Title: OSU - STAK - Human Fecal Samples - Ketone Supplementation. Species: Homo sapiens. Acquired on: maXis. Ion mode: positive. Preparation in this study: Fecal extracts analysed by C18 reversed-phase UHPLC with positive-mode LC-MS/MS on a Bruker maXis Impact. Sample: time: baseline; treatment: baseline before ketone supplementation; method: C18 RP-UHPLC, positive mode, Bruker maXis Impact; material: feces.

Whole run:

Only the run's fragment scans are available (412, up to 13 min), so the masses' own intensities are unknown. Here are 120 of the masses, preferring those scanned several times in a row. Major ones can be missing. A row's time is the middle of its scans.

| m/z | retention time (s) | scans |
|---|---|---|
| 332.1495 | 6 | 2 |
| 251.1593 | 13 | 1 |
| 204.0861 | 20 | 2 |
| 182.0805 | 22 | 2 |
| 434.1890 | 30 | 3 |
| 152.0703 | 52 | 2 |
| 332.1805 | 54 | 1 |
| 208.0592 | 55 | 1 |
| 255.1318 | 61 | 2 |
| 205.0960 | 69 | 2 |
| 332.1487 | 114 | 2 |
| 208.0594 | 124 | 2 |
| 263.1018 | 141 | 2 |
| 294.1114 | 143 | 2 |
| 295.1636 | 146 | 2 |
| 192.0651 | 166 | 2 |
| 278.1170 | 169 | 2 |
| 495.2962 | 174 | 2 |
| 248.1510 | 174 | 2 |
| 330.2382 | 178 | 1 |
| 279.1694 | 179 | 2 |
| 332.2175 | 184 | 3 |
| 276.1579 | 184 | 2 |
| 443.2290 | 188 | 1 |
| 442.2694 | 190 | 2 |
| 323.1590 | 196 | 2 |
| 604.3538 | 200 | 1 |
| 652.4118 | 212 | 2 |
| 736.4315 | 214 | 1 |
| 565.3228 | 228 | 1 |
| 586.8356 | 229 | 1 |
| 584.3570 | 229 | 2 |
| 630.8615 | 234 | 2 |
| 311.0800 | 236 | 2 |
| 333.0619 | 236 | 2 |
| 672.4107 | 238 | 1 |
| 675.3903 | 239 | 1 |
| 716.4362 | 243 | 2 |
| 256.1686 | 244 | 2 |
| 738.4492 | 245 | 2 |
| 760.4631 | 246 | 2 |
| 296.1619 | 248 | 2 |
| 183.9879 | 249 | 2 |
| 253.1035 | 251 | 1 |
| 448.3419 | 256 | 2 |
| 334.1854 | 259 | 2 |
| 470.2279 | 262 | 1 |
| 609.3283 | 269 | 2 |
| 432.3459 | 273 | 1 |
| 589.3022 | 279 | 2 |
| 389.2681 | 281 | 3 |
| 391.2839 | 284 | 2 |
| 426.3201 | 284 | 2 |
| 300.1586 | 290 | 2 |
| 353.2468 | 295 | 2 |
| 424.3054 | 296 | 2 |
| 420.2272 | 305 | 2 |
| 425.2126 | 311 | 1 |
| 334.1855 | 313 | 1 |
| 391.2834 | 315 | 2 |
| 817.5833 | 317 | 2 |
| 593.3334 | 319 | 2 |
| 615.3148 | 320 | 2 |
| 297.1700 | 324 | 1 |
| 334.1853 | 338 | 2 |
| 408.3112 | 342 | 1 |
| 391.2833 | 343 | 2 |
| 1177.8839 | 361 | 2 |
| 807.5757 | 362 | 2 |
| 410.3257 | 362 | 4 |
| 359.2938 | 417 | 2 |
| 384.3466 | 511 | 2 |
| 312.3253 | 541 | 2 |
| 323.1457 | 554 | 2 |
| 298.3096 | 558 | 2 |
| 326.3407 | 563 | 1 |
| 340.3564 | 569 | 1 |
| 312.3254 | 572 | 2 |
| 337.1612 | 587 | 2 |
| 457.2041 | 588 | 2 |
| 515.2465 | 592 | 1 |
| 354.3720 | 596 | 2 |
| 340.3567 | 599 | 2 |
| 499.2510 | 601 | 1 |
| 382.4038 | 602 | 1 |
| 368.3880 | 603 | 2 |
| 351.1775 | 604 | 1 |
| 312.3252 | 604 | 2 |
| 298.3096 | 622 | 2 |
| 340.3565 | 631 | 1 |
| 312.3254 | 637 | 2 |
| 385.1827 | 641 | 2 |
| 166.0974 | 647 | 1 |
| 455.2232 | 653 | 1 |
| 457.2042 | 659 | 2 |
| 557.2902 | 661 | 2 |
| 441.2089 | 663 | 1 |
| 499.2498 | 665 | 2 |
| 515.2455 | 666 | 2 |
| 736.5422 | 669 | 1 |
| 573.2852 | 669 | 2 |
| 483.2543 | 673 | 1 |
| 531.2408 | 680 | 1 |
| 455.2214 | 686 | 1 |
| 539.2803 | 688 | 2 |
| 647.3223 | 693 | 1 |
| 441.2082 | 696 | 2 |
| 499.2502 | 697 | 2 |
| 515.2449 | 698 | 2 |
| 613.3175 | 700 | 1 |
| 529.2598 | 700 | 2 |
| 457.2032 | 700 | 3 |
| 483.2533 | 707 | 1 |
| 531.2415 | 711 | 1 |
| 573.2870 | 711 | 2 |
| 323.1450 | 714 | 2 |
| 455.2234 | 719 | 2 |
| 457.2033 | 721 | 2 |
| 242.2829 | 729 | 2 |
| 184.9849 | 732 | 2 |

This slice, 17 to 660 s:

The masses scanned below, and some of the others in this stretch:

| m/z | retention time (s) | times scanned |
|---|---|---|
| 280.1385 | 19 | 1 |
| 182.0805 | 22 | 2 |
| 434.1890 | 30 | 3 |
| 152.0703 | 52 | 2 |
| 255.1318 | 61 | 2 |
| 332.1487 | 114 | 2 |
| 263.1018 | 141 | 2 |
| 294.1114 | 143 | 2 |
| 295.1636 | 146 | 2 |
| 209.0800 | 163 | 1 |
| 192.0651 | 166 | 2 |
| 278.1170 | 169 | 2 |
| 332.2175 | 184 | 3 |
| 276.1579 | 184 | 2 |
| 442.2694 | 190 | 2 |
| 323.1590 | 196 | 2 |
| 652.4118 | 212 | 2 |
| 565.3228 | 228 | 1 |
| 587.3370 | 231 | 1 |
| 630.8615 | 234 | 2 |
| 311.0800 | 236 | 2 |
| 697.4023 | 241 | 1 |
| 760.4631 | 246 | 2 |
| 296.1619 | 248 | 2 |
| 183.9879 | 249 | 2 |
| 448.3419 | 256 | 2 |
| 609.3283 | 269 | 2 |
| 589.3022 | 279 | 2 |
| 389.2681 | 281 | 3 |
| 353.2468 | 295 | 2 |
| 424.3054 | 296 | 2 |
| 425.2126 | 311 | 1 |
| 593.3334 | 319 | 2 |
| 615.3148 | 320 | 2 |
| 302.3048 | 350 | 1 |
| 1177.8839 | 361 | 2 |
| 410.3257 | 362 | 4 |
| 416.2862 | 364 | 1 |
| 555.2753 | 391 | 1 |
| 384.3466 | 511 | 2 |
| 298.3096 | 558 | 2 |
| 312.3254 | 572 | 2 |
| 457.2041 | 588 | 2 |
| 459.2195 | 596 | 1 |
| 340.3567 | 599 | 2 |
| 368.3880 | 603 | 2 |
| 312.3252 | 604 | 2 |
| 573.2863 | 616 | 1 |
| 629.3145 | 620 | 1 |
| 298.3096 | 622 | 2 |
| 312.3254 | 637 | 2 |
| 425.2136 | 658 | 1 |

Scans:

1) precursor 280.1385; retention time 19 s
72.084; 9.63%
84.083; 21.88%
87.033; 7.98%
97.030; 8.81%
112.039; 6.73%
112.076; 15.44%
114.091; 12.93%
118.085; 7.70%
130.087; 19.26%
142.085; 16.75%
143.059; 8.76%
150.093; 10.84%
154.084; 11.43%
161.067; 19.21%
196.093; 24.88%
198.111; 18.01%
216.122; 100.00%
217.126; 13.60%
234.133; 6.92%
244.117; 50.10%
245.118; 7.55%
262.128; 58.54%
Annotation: Neutral losses: H2O to 262.128, 2 H2O to 244.117, CH2O2 + H2O to 216.122. Ranked ion formulas (unconfirmed): C11H22NO7+ 0.84. Top candidate: [M+H]+ of C11H21NO7. If C11H22NO7+: assigned product ions: 262.128 C11H20NO6+, 244.117 C11H18NO5+, 234.133 C10H20NO5+, 216.122 C10H18NO4+, 198.111 C10H16NO3+, 130.087 C6H12NO2+, 114.091 C6H12NO+, 112.076 C6H10NO+, 112.039 C5H6NO2+.

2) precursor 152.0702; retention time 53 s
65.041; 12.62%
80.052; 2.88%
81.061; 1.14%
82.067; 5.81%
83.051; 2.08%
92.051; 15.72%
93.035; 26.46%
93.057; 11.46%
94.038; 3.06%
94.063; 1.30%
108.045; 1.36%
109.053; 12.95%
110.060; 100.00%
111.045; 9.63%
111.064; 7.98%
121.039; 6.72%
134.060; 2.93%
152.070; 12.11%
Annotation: [M+H]+ of C8H9NO2, probably Acetaminophen, CC(=O)Nc1ccc(O)cc1. This scan alone may not settle the call. Confidence 0.86.
Structure candidates for C8H9NO2 [M+H]+, most likely first:
- Acetaminophen, CC(=O)Nc1ccc(O)cc1 (0.86)
- other (0.14)
Annotated peaks:
- 152.070 C8H10NO2+ (precursor)
- 110.060 C6H8NO+
- 93.057 C6H7N+•

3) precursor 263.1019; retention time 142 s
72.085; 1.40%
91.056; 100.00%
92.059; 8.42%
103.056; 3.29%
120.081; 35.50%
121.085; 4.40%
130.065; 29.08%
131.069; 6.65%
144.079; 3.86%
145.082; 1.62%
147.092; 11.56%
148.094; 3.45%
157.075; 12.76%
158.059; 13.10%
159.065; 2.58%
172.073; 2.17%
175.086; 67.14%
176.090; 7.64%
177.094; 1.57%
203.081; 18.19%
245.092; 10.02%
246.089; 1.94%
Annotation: Composition C13H15N2O4+; not identified further. Confidence 1.00. Class: Carboxylic acids and derivatives.
Annotated peaks:
- 245.092 C13H13N2O3+
- 203.081 C11H11N2O2+
- 175.086 C10H11N2O+
- 158.059 C10H8NO+
- 157.075 C10H9N2+
- 147.092 C9H11N2+
- 130.065 C9H8N+
- 120.081 C8H10N+

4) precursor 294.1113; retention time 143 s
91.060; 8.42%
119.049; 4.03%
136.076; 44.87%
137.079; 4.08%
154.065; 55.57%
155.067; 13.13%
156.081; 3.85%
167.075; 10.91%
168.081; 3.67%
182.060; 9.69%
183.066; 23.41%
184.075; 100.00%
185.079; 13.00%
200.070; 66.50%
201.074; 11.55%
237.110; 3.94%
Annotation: Ranked ion formulas (unconfirmed): C10H20N3O5S+ 0.55. Top candidate: [M+H]+ of C10H19N3O5S. If C10H20N3O5S+: fragment formulas: 200.070 C4H14N3O4S+, 154.065 C3H12N3O2S+, 136.076 C8H10NO+, 119.049 C8H7O+.

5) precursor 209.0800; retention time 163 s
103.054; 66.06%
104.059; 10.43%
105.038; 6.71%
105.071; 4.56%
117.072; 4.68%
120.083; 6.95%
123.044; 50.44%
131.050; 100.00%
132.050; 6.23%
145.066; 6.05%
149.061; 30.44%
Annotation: Ion C11H13O4+, likely [M+H]+ of C11H12O4; structure open. Confidence 0.70.
Structure candidates, most likely first:
- 5-(3,4-Dihydroxybenzyl)-4,5-dihydrofuran-2(3H)-one, O=C1CCC(Cc2ccc(O)c(O)c2)O1 as [M+H]+ (0.17)
- 4-Hydroxy-(3',4'-dihydroxyphenyl)-valeric acid, O=C(O)CCC(O)Cc1ccc(O)c(O)c1 as [M+H-H2O]+ (0.05)
- 5-[(2,3-dihydroxyphenyl)methyl]oxolan-2-one, O=C1CCC(Cc2cccc(O)c2O)O1 as [M+H]+ (0.03)
- other (0.75)
Annotated peaks:
- 131.050 C9H7O+
- 103.054 C8H7+

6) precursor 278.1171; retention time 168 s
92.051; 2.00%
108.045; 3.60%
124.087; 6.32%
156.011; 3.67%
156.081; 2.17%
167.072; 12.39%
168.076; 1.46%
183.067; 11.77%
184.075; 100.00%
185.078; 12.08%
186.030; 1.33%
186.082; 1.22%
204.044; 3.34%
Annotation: Ranked ion formulas (unconfirmed): C18H16NO2+ 0.94. Top candidate: [M+H]+ of C18H15NO2. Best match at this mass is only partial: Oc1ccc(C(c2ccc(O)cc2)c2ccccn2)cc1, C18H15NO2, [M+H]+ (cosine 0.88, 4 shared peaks).

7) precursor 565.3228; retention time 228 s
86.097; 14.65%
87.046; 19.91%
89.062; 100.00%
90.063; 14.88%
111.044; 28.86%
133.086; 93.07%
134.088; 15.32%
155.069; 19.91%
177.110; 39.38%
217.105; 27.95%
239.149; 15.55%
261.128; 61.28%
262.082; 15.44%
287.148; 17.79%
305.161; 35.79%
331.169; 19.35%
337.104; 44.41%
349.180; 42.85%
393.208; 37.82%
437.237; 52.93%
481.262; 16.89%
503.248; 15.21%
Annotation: Small ions: 133.086 C6H13O3+, 111.044 C6H7O2+, 86.097 C5H12N+.

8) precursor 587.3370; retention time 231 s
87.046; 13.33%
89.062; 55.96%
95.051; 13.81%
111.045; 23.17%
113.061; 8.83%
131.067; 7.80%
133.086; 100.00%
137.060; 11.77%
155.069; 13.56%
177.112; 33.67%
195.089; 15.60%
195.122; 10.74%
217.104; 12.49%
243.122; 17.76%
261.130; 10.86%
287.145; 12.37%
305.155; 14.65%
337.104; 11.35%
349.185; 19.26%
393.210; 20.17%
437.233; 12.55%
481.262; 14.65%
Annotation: Small ions: 133.086 C6H13O3+, 111.045 C6H7O2+.

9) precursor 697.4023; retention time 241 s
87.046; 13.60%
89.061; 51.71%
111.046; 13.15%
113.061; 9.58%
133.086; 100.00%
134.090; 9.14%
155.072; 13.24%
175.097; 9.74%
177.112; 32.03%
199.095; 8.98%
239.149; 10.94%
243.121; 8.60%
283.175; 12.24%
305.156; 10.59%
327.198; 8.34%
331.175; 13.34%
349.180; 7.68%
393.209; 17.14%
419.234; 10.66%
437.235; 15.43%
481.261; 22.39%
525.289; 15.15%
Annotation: Small ions: 133.086 C6H13O3+.

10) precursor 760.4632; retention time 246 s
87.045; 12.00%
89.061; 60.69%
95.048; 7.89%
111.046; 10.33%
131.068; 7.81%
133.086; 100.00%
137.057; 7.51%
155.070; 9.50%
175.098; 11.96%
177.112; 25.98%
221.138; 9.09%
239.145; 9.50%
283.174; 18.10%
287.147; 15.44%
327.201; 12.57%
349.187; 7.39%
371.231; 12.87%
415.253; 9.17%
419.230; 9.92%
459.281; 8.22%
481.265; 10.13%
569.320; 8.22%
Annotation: Small ions: 133.086 C6H13O3+.

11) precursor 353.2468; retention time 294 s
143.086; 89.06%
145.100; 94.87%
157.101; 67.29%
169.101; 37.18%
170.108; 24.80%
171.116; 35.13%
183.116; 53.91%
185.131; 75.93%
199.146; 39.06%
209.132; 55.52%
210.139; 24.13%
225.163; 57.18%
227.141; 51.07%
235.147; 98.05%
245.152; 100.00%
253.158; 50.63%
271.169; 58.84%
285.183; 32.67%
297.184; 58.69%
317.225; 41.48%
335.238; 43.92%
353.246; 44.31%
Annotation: Composition C24H33O2+; not identified further. Confidence 1.00. Class: Steroids and steroid derivatives. May be an in-source fragment.
Annotated peaks:
- 353.246 C24H33O2+ (precursor)
- 335.238 C24H31O+
- 317.225 C24H29+
- 297.184 C20H25O2+
- 271.169 C18H23O2+
- 253.158 C18H21O+
- 225.163 C17H21+
- 210.139 C16H18+•
- 209.132 C16H17+
- 183.116 C14H15+
- 171.116 C13H15+
- 170.108 C13H14+•
- 169.101 C13H13+
- 157.101 C12H13+
- 145.100 C11H13+
- 143.086 C11H11+

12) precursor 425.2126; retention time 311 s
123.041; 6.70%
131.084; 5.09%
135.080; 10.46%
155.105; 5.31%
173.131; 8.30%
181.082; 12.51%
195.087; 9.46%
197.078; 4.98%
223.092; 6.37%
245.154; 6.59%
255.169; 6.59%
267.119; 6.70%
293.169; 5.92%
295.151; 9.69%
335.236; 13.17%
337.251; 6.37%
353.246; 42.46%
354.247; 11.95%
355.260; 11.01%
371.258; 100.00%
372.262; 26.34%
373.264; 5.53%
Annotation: Best ion formula, uncertain: C20H34NaO8+. This spectrum alone may not be enough to confirm it. Much of the strong signal is not assigned to this ion.

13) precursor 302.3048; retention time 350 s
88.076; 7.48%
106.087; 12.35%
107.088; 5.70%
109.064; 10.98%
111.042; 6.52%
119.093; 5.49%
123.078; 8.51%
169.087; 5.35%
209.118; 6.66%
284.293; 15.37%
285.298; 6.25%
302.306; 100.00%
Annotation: Composition C18H40NO2+; not identified further.

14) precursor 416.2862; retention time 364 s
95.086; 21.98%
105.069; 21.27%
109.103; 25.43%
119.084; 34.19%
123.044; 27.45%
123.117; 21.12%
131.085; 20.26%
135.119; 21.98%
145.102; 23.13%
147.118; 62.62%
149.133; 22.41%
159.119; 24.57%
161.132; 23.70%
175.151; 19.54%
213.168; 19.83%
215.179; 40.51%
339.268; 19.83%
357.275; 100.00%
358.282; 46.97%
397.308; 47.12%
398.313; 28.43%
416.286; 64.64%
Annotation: Best ion formula, uncertain: C24H40NaO4+. The selected precursor is its M+1 isotope peak.

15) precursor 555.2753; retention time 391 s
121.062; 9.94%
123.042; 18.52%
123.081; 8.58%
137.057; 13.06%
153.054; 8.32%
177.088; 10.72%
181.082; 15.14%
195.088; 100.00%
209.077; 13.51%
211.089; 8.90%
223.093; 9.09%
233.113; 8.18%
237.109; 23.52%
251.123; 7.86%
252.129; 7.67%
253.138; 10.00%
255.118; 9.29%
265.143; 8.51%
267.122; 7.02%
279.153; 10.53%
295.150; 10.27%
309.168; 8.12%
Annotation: Small ions: 123.081 C8H11O+.

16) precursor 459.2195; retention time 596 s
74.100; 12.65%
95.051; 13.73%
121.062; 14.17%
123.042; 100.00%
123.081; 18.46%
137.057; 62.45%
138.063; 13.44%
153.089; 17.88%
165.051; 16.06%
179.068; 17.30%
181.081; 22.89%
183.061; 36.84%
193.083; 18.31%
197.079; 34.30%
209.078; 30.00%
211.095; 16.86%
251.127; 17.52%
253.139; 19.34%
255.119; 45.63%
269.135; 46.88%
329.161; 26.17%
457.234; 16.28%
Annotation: No annotation.

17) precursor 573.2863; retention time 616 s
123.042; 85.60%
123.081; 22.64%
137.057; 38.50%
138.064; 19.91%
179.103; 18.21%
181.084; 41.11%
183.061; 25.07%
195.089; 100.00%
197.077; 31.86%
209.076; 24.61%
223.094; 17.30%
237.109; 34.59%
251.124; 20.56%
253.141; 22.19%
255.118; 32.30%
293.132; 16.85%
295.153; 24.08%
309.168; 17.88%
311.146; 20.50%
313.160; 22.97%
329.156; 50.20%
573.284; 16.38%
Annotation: Small ions: 123.081 C8H11O+.

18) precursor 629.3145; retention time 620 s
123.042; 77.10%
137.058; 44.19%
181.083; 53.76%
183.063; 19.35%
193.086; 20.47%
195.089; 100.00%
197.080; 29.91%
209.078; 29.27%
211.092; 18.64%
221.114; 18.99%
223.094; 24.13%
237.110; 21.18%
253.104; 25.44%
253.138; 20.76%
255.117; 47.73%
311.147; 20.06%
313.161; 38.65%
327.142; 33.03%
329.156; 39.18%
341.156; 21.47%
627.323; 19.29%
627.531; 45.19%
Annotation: Not annotated.

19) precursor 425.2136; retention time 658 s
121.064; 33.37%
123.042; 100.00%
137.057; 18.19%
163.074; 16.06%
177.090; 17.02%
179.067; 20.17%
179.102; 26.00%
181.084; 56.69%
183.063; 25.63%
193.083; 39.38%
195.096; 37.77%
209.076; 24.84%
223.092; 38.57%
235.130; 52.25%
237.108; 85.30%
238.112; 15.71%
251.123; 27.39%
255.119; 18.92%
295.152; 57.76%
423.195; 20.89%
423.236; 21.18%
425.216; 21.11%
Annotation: Ion C20H34NaO8+, likely [M+Na]+ of C20H34O8; structure open. Confidence 0.89.
Annotated peaks:
- 425.216 C20H34NaO8+ (precursor)
- 295.152 C14H24NaO5+
- 255.119 C11H20NaO5+
- 235.130 C12H20NaO3+
- 193.083 C9H14NaO3+
- 183.063 C7H12NaO4+
- 181.084 C8H14NaO3+
- 179.067 C8H12NaO3+
- 177.090 C11H13O2+
- 163.074 C10H11O2+
- 137.057 C6H10NaO2+
- 121.064 C8H9O+

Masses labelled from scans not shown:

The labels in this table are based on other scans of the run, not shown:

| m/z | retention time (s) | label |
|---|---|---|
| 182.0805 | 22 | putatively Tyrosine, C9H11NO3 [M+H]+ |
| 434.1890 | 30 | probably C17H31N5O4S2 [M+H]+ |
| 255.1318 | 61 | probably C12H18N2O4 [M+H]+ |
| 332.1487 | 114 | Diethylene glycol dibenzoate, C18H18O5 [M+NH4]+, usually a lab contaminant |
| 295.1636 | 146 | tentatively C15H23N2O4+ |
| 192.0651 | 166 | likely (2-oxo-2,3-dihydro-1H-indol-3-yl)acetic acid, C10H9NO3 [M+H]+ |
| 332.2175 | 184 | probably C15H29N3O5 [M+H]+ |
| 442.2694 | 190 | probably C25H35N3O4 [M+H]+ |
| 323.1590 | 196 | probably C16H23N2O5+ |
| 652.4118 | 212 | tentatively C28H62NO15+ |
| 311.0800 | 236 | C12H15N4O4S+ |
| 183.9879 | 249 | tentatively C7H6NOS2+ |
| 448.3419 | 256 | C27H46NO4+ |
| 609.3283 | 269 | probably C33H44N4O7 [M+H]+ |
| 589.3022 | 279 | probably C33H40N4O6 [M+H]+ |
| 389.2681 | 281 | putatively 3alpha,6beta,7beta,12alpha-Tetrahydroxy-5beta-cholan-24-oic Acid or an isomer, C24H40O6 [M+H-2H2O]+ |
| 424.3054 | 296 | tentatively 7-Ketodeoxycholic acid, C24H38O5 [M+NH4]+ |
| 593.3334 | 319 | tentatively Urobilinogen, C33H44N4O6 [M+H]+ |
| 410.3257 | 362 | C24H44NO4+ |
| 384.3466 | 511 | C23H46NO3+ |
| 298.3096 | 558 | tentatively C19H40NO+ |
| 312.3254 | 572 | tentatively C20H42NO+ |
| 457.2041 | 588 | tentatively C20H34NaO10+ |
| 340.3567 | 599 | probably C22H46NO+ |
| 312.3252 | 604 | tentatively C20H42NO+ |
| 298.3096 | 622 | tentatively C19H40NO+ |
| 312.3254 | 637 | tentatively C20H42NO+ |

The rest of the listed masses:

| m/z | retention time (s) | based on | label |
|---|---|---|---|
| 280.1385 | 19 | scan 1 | unknown |
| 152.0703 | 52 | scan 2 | likely Acetaminophen, C8H9NO2 [M+H]+ |
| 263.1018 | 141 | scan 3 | C13H15N2O4+ |
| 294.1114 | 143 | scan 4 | unknown |
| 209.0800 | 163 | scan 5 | probably C11H12O4 [M+H]+ |
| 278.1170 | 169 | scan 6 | unknown |
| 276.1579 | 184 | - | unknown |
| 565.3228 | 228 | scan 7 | unknown |
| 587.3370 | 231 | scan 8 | unknown |
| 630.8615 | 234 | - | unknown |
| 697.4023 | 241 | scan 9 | unknown |
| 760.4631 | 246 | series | probably a PEG-type polymer or detergent, in a series 44.026 Da apart in neutral mass |
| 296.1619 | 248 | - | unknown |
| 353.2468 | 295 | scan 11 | C24H33O2+ |
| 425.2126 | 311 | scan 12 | tentatively C20H34NaO8+ (the spectrum may be mixed) |
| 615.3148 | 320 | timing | probably [M+Na]+ of the molecule that gives 593.3334 (tentatively Urobilinogen) |
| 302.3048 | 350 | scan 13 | probably C18H40NO2+ |
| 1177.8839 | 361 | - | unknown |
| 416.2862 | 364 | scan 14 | perhaps an isotope peak of C24H40NaO4+ |
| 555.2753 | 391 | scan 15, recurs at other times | unknown (perhaps background, or a peak's tail) |
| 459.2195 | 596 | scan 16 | unknown |
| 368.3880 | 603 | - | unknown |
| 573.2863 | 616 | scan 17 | unknown |
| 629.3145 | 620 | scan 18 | unknown |
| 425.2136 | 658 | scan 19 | probably C20H34O8 [M+Na]+ |

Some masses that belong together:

- At 319 s, 2 masses probably come from one molecule, tentatively Urobilinogen (C33H44N4O6): 593.3334 [M+H]+ and 615.3148 [M+Na]+.